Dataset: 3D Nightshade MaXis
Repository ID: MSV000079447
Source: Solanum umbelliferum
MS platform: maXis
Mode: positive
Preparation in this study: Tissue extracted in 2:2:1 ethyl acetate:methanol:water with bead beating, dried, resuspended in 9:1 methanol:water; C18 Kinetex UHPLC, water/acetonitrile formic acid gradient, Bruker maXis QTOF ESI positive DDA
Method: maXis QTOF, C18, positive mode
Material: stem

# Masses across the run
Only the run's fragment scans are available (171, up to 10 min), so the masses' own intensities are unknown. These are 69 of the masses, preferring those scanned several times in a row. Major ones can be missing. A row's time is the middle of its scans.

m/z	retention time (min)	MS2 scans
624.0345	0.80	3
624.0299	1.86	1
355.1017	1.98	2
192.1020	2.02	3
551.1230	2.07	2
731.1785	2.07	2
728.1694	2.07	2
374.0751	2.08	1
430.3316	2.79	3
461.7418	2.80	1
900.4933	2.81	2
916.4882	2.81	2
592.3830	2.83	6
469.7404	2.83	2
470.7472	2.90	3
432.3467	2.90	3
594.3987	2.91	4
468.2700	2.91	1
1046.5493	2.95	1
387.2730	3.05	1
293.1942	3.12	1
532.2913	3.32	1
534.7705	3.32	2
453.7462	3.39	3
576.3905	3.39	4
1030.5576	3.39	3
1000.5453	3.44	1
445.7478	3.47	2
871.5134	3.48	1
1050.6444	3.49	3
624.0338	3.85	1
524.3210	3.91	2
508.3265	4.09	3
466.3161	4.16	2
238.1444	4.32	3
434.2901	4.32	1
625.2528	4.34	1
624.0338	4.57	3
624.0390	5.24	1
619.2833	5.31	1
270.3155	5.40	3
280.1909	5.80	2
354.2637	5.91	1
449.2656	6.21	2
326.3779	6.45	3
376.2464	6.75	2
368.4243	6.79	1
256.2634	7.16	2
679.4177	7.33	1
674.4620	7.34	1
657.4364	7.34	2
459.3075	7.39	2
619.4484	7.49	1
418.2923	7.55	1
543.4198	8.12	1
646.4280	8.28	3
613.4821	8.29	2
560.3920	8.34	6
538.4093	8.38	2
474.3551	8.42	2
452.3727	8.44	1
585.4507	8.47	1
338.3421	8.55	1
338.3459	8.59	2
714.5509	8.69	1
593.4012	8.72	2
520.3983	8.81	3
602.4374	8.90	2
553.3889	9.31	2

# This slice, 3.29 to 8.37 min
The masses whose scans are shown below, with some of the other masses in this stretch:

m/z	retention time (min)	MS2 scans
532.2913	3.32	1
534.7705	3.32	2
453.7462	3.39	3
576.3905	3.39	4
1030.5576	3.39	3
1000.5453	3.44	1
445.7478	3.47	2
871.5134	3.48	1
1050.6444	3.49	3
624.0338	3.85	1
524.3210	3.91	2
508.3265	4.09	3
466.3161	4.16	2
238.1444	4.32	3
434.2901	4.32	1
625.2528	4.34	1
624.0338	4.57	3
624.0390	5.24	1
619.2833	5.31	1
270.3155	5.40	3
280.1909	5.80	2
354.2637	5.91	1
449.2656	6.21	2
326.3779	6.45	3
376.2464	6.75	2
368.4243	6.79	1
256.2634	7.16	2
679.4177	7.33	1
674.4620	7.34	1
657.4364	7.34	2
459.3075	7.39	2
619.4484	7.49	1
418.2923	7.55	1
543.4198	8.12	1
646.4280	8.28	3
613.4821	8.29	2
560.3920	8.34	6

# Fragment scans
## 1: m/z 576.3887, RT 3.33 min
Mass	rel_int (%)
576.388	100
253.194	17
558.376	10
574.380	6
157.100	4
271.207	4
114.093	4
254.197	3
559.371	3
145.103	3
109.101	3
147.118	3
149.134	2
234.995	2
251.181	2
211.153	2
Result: Tentatively 3beta-{O-glucopyranosyloxy}-22alphaN-spirosol-5-ene, CC1CCC2(NC1)OC1CC3C4CC=C5CC(OC6OC(CO)C(O)C(O)C6O)CCC5(C)C4CCC3(C)C1C2C or a related isomer (C33H53NO7, [M+H]+). Class: Steroids and steroid derivatives.
Fragment ions: 109.101: C8H13+ | 147.118: C11H15+ | 149.134: C11H17+ | 251.181: C19H23+ | 253.194: C19H25+ | 271.207: C19H27O+ | 558.376: C33H52NO6+ (loss of H2O) | 576.388: C33H54NO7+ (precursor)

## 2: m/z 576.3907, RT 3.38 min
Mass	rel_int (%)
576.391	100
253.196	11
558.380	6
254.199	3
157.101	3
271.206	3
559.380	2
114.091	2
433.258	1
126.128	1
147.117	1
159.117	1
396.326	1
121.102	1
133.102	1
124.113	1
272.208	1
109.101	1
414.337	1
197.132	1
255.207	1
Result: Tentatively 3beta-{O-glucopyranosyloxy}-22alphaN-spirosol-5-ene, CC1CCC2(NC1)OC1CC3C4CC=C5CC(OC6OC(CO)C(O)C(O)C6O)CCC5(C)C4CCC3(C)C1C2C or a related isomer (C33H53NO7, [M+H]+). Class: Steroids and steroid derivatives.
Fragment ions: 109.101: C8H13+ | 114.091: C6H12NO+ | 121.102: C9H13+ | 124.113: C8H14N+ | 126.128: C8H16N+ | 133.102: C10H13+ | 147.117: C11H15+ | 157.101: C12H13+ | 159.117: C12H15+ | 197.132: C15H17+ | 253.196: C19H25+ | 271.206: C19H27O+ | 396.326: C27H42NO+ | 414.337: C27H44NO2+ | 433.258: C25H37O6+ | 558.380: C33H52NO6+ (loss of H2O) | 576.391: C33H54NO7+ (precursor)

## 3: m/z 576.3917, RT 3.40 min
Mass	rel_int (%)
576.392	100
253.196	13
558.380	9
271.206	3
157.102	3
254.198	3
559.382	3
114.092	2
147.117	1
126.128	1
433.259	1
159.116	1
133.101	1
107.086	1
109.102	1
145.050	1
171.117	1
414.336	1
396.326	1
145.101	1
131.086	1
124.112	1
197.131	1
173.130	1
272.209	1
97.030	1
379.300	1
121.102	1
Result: Tentatively 3beta-{O-glucopyranosyloxy}-22alphaN-spirosol-5-ene, CC1CCC2(NC1)OC1CC3C4CC=C5CC(OC6OC(CO)C(O)C(O)C6O)CCC5(C)C4CCC3(C)C1C2C or a related isomer (C33H53NO7, [M+H]+).
Fragment ions: 97.030: C5H5O2+ | 107.086: C8H11+ | 109.102: C8H13+ | 114.092: C6H12NO+ | 121.102: C9H13+ | 124.112: C8H14N+ | 126.128: C8H16N+ | 131.086: C10H11+ | 133.101: C10H13+ | 145.050: C6H9O4+ | 145.101: C11H13+ | 147.117: C11H15+ | 157.102: C12H13+ | 159.116: C12H15+ | 171.117: C13H15+ | 197.131: C15H17+ | 253.196: C19H25+ | 271.206: C19H27O+ | 379.300: C27H39O+ | 396.326: C27H42NO+ | 414.336: C27H44NO2+ | 433.259: C25H37O6+ | 558.380: C33H52NO6+ (loss of H2O) | 576.392: C33H54NO7+ (precursor)

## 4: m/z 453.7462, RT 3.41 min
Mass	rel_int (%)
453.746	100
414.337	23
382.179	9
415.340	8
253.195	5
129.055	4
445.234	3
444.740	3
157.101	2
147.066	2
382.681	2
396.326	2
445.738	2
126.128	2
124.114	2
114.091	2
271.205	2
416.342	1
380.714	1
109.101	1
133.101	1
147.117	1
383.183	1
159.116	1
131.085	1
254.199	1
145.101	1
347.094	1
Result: Low-mass fragments fit 157.101 C12H13+, 147.117 C11H15+, 126.128 C8H16N+, 109.101 C8H13+. No formula scored well. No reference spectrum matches.

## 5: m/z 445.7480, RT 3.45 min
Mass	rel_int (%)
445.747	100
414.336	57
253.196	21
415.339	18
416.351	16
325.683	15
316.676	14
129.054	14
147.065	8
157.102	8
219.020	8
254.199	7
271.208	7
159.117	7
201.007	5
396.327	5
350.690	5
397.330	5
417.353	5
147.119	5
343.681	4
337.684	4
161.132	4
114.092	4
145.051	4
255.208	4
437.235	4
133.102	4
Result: Low-mass fragments fit 159.117 C12H15+, 157.102 C12H13+, 133.102 C10H13+, 114.092 C6H12NO+. No formula scored well. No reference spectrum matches.

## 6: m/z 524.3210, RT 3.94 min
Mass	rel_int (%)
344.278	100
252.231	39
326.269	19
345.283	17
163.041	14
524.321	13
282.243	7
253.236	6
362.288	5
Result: Tentative formulas, best first: C25H50NO8S+, score 0.09. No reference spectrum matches.

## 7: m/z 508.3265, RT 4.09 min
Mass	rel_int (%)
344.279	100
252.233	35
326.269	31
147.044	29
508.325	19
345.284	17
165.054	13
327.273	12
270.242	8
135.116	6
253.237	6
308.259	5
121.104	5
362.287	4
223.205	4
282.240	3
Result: Tentative composition C28H46NO7+.
Fragment ions: 135.116: C10H15+ | 147.044: C9H7O2+ | 165.054: C9H9O3+ | 252.233: C16H30NO+ | 270.242: C16H32NO2+ | 308.259: C19H34NO2+ | 326.269: C19H36NO3+ | 344.279: C19H38NO4+ | 362.287: C26H36N+ | 508.325: C28H46NO7+ (precursor)

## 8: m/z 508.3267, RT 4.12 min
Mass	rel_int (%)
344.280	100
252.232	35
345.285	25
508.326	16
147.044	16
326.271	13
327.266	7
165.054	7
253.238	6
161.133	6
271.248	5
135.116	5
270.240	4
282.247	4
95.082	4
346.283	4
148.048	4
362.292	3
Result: Tentative composition C28H46NO7+.
Fragment ions: 135.116: C10H15+ | 147.044: C9H7O2+ | 161.133: C12H17+ | 165.054: C9H9O3+ | 252.232: C16H30NO+ | 326.271: C19H36NO3+ | 327.266: C23H35O+ | 344.280: C19H38NO4+ | 508.326: C28H46NO7+ (precursor)

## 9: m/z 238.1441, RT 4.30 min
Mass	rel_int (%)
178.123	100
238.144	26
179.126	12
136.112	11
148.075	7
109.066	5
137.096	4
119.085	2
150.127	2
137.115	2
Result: C13H20NO3+; most likely C13H19NO3 as [M+H]+. No structure assigned.
Fragment ions: 109.066: C7H9O+ | 136.112: C9H14N+ | 148.075: C9H10NO+ (loss of C4H10O2) | 178.123: C11H16NO+ (loss of C2H4O2) | 238.144: C13H20NO3+ (precursor)

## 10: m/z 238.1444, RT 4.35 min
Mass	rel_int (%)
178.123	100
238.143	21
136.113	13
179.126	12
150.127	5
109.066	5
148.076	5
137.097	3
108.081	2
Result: C13H20NO3+; most likely C13H19NO3 as [M+H]+. No structure assigned.
Fragment ions: 136.113: C9H14N+ | 148.076: C9H10NO+ (loss of C4H10O2) | 150.127: C10H16N+ (loss of C3H4O3) | 178.123: C11H16NO+ (loss of C2H4O2) | 238.143: C13H20NO3+ (precursor)

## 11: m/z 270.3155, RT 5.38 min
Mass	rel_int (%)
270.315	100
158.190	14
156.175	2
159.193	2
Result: Likely Dimethyldioctylammonium, CCCCCCCC[N+](C)(C)CCCCCCCC (C18H40N, [M]+). Class: Organonitrogen compounds.
Ranked candidates for C18H40N [M]+: Dimethyldioctylammonium, CCCCCCCC[N+](C)(C)CCCCCCCC: 83% | something else: 17%
Fragment ions: 156.175: C10H22N+ | 158.190: C10H24N+ | 270.315: C18H40N+ (precursor)

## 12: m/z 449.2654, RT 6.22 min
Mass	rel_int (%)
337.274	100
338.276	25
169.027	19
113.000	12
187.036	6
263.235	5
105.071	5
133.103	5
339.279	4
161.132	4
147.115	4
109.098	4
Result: Tentatively CCCCCC=CCC=CCCCCCCCC(=O)OCC(O)COP(=O)(O)OC or a related isomer (C22H41O7P, [M+H]+). Class: Glycerophospholipids.
Fragment ions: 113.000: CH6O4P+ | 161.132: C12H17+ | 187.036: C4H12O6P+ | 337.274: C21H37O3+

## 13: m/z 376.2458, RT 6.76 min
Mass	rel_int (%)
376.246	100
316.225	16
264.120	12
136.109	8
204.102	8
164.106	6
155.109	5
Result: C20H35NNaO4+; most likely C20H35NO4 as [M+Na]+. No structure assigned.
Fragment ions: 136.109: C7H15NNa+ | 164.106: C10H14NO+ | 204.102: C12H14NO2+ | 264.120: C12H19NNaO4+ | 316.225: C18H31NNaO2+ (loss of C2H4O2) | 376.246: C20H35NNaO4+ (precursor)

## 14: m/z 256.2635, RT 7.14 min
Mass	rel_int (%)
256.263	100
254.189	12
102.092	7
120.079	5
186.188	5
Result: Tentative composition C16H34NO+.

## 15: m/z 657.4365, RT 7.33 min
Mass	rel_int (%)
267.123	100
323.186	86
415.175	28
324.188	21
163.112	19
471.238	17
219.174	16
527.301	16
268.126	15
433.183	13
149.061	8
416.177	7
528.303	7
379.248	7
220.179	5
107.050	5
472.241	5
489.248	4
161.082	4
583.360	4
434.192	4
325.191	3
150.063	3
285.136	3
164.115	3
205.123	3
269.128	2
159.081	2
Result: Tentatively CC(C)(C)c1cc(CCC(=O)OCC(CO)(CO)COC(=O)CCc2cc(C(C)(C)C)c(O)c(C(C)(C)C)c2)cc(C(C)(C)C)c1O (C39H60O8, [M+H]+).
Ranked candidates for C39H60O8 [M+H]+: CC(C)(C)c1cc(CCC(=O)OCC(CO)(CO)COC(=O)CCc2cc(C(C)(C)C)c(O)c(C(C)(C)C)c2)cc(C(C)(C)C)c1O: 65% | CC(C)(C)c1cc(CCC(=O)OCC(C)(COC(=O)CCc2cc(C(C)(C)C)c(O)c(C(C)(C)C)c2)C(O)O)cc(C(C)(C)C)c1O: 7% | something else: 28%
Fragment ions: 107.050: C7H7O+ | 149.061: C9H9O2+ | 161.082: C7H13O4+ | 163.112: C11H15O+ | 219.174: C15H23O+ | 267.123: C14H19O5+ | 323.186: C18H27O5+ | 379.248: C22H35O5+ | 415.175: C23H27O7+ | 433.183: C23H29O8+ | 471.238: C27H35O7+ | 489.248: C27H37O8+ | 527.301: C31H43O7+ | 583.360: C35H51O7+ (loss of C4H10O)

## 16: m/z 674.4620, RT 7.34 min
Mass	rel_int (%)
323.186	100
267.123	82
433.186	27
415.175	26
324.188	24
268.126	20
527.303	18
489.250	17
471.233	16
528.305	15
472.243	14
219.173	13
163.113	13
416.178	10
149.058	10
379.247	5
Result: Elutes with scan 15, and together they fit one molecule, C39H60O8, as [M+H]+ there and [M+NH4]+ here. Likely CC(C)(C)c1cc(CCC(=O)OCC(CO)(CO)COC(=O)CCc2cc(C(C)(C)C)c(O)c(C(C)(C)C)c2)cc(C(C)(C)C)c1O (C39H60O8, [M+NH4]+).
Ranked candidates for C39H60O8 [M+NH4]+: CC(C)(C)c1cc(CCC(=O)OCC(CO)(CO)COC(=O)CCc2cc(C(C)(C)C)c(O)c(C(C)(C)C)c2)cc(C(C)(C)C)c1O: 78% | something else: 22%
Fragment ions: 163.113: C11H15O+ | 219.173: C15H23O+ from *Cc1cc(C(C)(C)C)c(O)c(C(C)(C)C)c1 | 267.123: C14H19O5+ | 323.186: C18H27O5+ | 379.247: C22H35O5+ | 433.186: C23H29O8+ | 489.250: C27H37O8+

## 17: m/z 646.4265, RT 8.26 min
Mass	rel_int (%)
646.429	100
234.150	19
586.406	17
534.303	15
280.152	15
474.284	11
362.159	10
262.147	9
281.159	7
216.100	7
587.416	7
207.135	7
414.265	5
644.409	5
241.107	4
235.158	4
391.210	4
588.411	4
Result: Tentative composition C35H61NNaO8+. This scan alone may not settle the call.
Fragment ions: 207.135: C11H20NaO2+ | 216.100: C11H15NNaO2+ | 234.150: C14H20NO2+ | 241.107: C12H17O5+ | 281.159: C12H25O7+ | 362.159: C17H25NNaO6+ | 414.265: C23H37NNaO4+ | 474.284: C25H41NNaO6+ | 534.303: C27H45NNaO8+ | 586.406: C33H57NNaO6+ (loss of C2H4O2) | 646.429: C35H61NNaO8+ (precursor)

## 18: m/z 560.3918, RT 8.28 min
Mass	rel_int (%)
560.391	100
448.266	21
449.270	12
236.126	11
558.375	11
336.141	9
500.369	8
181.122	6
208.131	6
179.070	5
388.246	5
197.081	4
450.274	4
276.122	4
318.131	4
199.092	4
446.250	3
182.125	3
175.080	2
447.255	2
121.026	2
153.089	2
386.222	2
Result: C31H55NNaO6+; most likely C31H55NO6 as [M+Na]+. No structure assigned. This scan alone may not settle the call.
Fragment ions: 121.026: C5H6NaO2+ | 153.089: C7H14NaO2+ | 179.070: C10H11O3+ | 181.122: C11H17O2+ | 197.081: C10H13O4+ | 199.092: C8H16NaO4+ | 236.126: C11H19NNaO3+ | 318.131: C15H21NNaO5+ | 336.141: C15H23NNaO6+ | 388.246: C21H35NNaO4+ | 446.250: C23H37NNaO6+ | 448.266: C23H39NNaO6+ | 500.369: C29H51NNaO4+ (loss of C2H4O2) | 560.391: C31H55NNaO6+ (precursor)

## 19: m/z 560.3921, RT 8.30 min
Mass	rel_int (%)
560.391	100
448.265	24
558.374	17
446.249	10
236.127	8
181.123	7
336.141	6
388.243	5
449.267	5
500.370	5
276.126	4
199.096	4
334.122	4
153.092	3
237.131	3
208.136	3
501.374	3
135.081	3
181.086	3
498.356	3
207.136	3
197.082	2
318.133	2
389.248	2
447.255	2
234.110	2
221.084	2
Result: C31H55NNaO6+; most likely C31H55NO6 as [M+Na]+. No structure assigned. This scan alone may not settle the call.
Fragment ions: 135.081: C9H11O+ | 181.086: C10H13O3+ | 181.123: C11H17O2+ | 197.082: C10H13O4+ | 199.096: C10H15O4+ | 207.136: C11H20NaO2+ | 318.133: C15H21NNaO5+ | 336.141: C15H23NNaO6+ | 388.243: C21H35NNaO4+ | 446.249: C23H37NNaO6+ | 448.265: C23H39NNaO6+ | 500.370: C29H51NNaO4+ (loss of C2H4O2) | 560.391: C31H55NNaO6+ (precursor)

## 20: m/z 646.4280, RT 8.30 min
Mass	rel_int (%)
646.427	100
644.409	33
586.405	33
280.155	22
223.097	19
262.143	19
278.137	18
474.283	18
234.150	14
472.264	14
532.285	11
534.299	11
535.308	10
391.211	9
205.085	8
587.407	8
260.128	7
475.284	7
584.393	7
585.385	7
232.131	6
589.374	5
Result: C35H61NNaO8+; most likely C35H61NO8 as [M+Na]+. No structure assigned. This scan alone may not settle the call.
Fragment ions: 223.097: C12H15O4+ | 232.131: C12H19NNaO2+ | 234.150: C14H20NO2+ | 260.128: C15H18NO3+ | 280.155: C15H22NO4+ | 472.264: C25H39NNaO6+ | 474.283: C25H41NNaO6+ | 532.285: C27H43NNaO8+ | 586.405: C33H57NNaO6+ (loss of C2H4O2) | 646.427: C35H61NNaO8+ (precursor)

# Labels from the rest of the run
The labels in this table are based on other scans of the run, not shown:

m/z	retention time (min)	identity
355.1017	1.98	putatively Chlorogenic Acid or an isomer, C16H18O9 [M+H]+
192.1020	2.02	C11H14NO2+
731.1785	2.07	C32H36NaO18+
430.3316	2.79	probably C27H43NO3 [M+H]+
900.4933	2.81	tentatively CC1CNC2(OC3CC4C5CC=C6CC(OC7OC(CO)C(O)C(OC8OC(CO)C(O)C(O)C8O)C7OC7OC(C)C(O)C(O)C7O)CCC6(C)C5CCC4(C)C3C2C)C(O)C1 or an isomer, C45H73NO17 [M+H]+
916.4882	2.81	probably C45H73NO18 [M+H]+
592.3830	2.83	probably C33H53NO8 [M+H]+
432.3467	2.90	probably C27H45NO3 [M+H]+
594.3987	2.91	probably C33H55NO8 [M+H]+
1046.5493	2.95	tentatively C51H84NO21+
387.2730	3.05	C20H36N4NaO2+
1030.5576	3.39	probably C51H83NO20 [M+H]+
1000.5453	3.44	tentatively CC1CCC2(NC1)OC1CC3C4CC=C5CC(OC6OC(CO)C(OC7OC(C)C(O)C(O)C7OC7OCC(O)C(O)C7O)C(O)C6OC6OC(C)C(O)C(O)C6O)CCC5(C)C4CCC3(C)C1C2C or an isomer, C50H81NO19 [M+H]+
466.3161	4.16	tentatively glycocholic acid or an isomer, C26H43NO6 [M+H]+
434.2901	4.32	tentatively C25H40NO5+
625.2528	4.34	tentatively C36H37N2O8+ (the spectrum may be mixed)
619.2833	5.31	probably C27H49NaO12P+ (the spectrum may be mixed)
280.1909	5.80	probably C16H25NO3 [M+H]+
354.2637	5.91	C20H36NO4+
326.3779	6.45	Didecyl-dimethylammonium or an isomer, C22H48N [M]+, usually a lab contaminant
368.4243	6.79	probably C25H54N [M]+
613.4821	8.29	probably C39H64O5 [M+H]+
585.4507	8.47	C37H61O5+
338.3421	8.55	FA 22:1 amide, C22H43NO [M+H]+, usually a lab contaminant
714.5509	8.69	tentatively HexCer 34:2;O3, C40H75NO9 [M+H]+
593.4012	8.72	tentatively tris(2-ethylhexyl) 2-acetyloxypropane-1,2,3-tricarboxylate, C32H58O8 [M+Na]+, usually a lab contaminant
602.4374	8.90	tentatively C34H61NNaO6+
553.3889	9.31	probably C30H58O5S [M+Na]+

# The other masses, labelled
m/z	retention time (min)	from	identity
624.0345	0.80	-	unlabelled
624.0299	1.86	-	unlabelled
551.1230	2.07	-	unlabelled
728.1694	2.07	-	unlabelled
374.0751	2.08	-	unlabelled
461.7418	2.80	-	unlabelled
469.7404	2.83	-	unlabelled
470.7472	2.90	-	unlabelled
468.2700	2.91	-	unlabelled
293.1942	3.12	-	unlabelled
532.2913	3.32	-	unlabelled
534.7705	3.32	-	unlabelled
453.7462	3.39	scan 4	unlabelled
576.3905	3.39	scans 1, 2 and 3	tentatively 3beta-{O-glucopyranosyloxy}-22alphaN-spirosol-5-ene or an isomer, C33H53NO7 [M+H]+
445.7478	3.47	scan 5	unlabelled
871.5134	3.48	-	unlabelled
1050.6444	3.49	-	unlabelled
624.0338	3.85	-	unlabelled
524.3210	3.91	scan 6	unlabelled
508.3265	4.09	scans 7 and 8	tentatively C28H46NO7+
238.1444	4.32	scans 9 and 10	probably C13H19NO3 [M+H]+
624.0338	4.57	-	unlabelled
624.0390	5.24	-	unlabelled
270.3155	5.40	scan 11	likely Dimethyldioctylammonium, C18H40N [M]+, usually a lab contaminant
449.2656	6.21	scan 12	tentatively CCCCCC=CCC=CCCCCCCCC(=O)OCC(O)COP(=O)(O)OC or an isomer, C22H41O7P [M+H]+
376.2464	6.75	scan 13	probably C20H35NO4 [M+Na]+
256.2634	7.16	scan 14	tentatively C16H34NO+
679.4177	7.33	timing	probably [M+Na]+ of the molecule that gives 674.4620 (C39H60O8), usually a lab contaminant
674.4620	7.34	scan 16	likely CC(C)(C)c1cc(CCC(=O)OCC(CO)(CO)COC(=O)CCc2cc(C(C)(C)C)c(O)c(C(C)(C)C)c2)cc(C(C)(C)C)c1O, C39H60O8 [M+NH4]+, usually a lab contaminant
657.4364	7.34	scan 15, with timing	probably [M+H]+ of the molecule that gives 674.4620 (C39H60O8), usually a lab contaminant
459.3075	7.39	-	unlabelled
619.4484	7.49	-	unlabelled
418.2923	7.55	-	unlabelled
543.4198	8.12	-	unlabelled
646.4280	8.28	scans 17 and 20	probably C35H61NO8 [M+Na]+
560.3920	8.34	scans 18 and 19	probably C31H55NO6 [M+Na]+
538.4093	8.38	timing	probably [M+H]+ of the molecule that gives 560.3920 (C31H55NO6)
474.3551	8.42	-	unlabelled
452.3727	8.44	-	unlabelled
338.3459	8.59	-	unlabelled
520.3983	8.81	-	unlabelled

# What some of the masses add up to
- At 7.34 min, 3 masses probably come from one molecule, likely CC(C)(C)c1cc(CCC(=O)OCC(CO)(CO)COC(=O)CCc2cc(C(C)(C)C)c(O)c(C(C)(C)C)c2)cc(C(C)(C)C)c1O (C39H60O8), usually a lab contaminant: 674.4620 [M+NH4]+, 657.4364 [M+H]+ and 679.4177 [M+Na]+.
- At 8.34 min, 2 masses probably come from one molecule, C31H55NO6: 560.3920 [M+Na]+ and 538.4093 [M+H]+.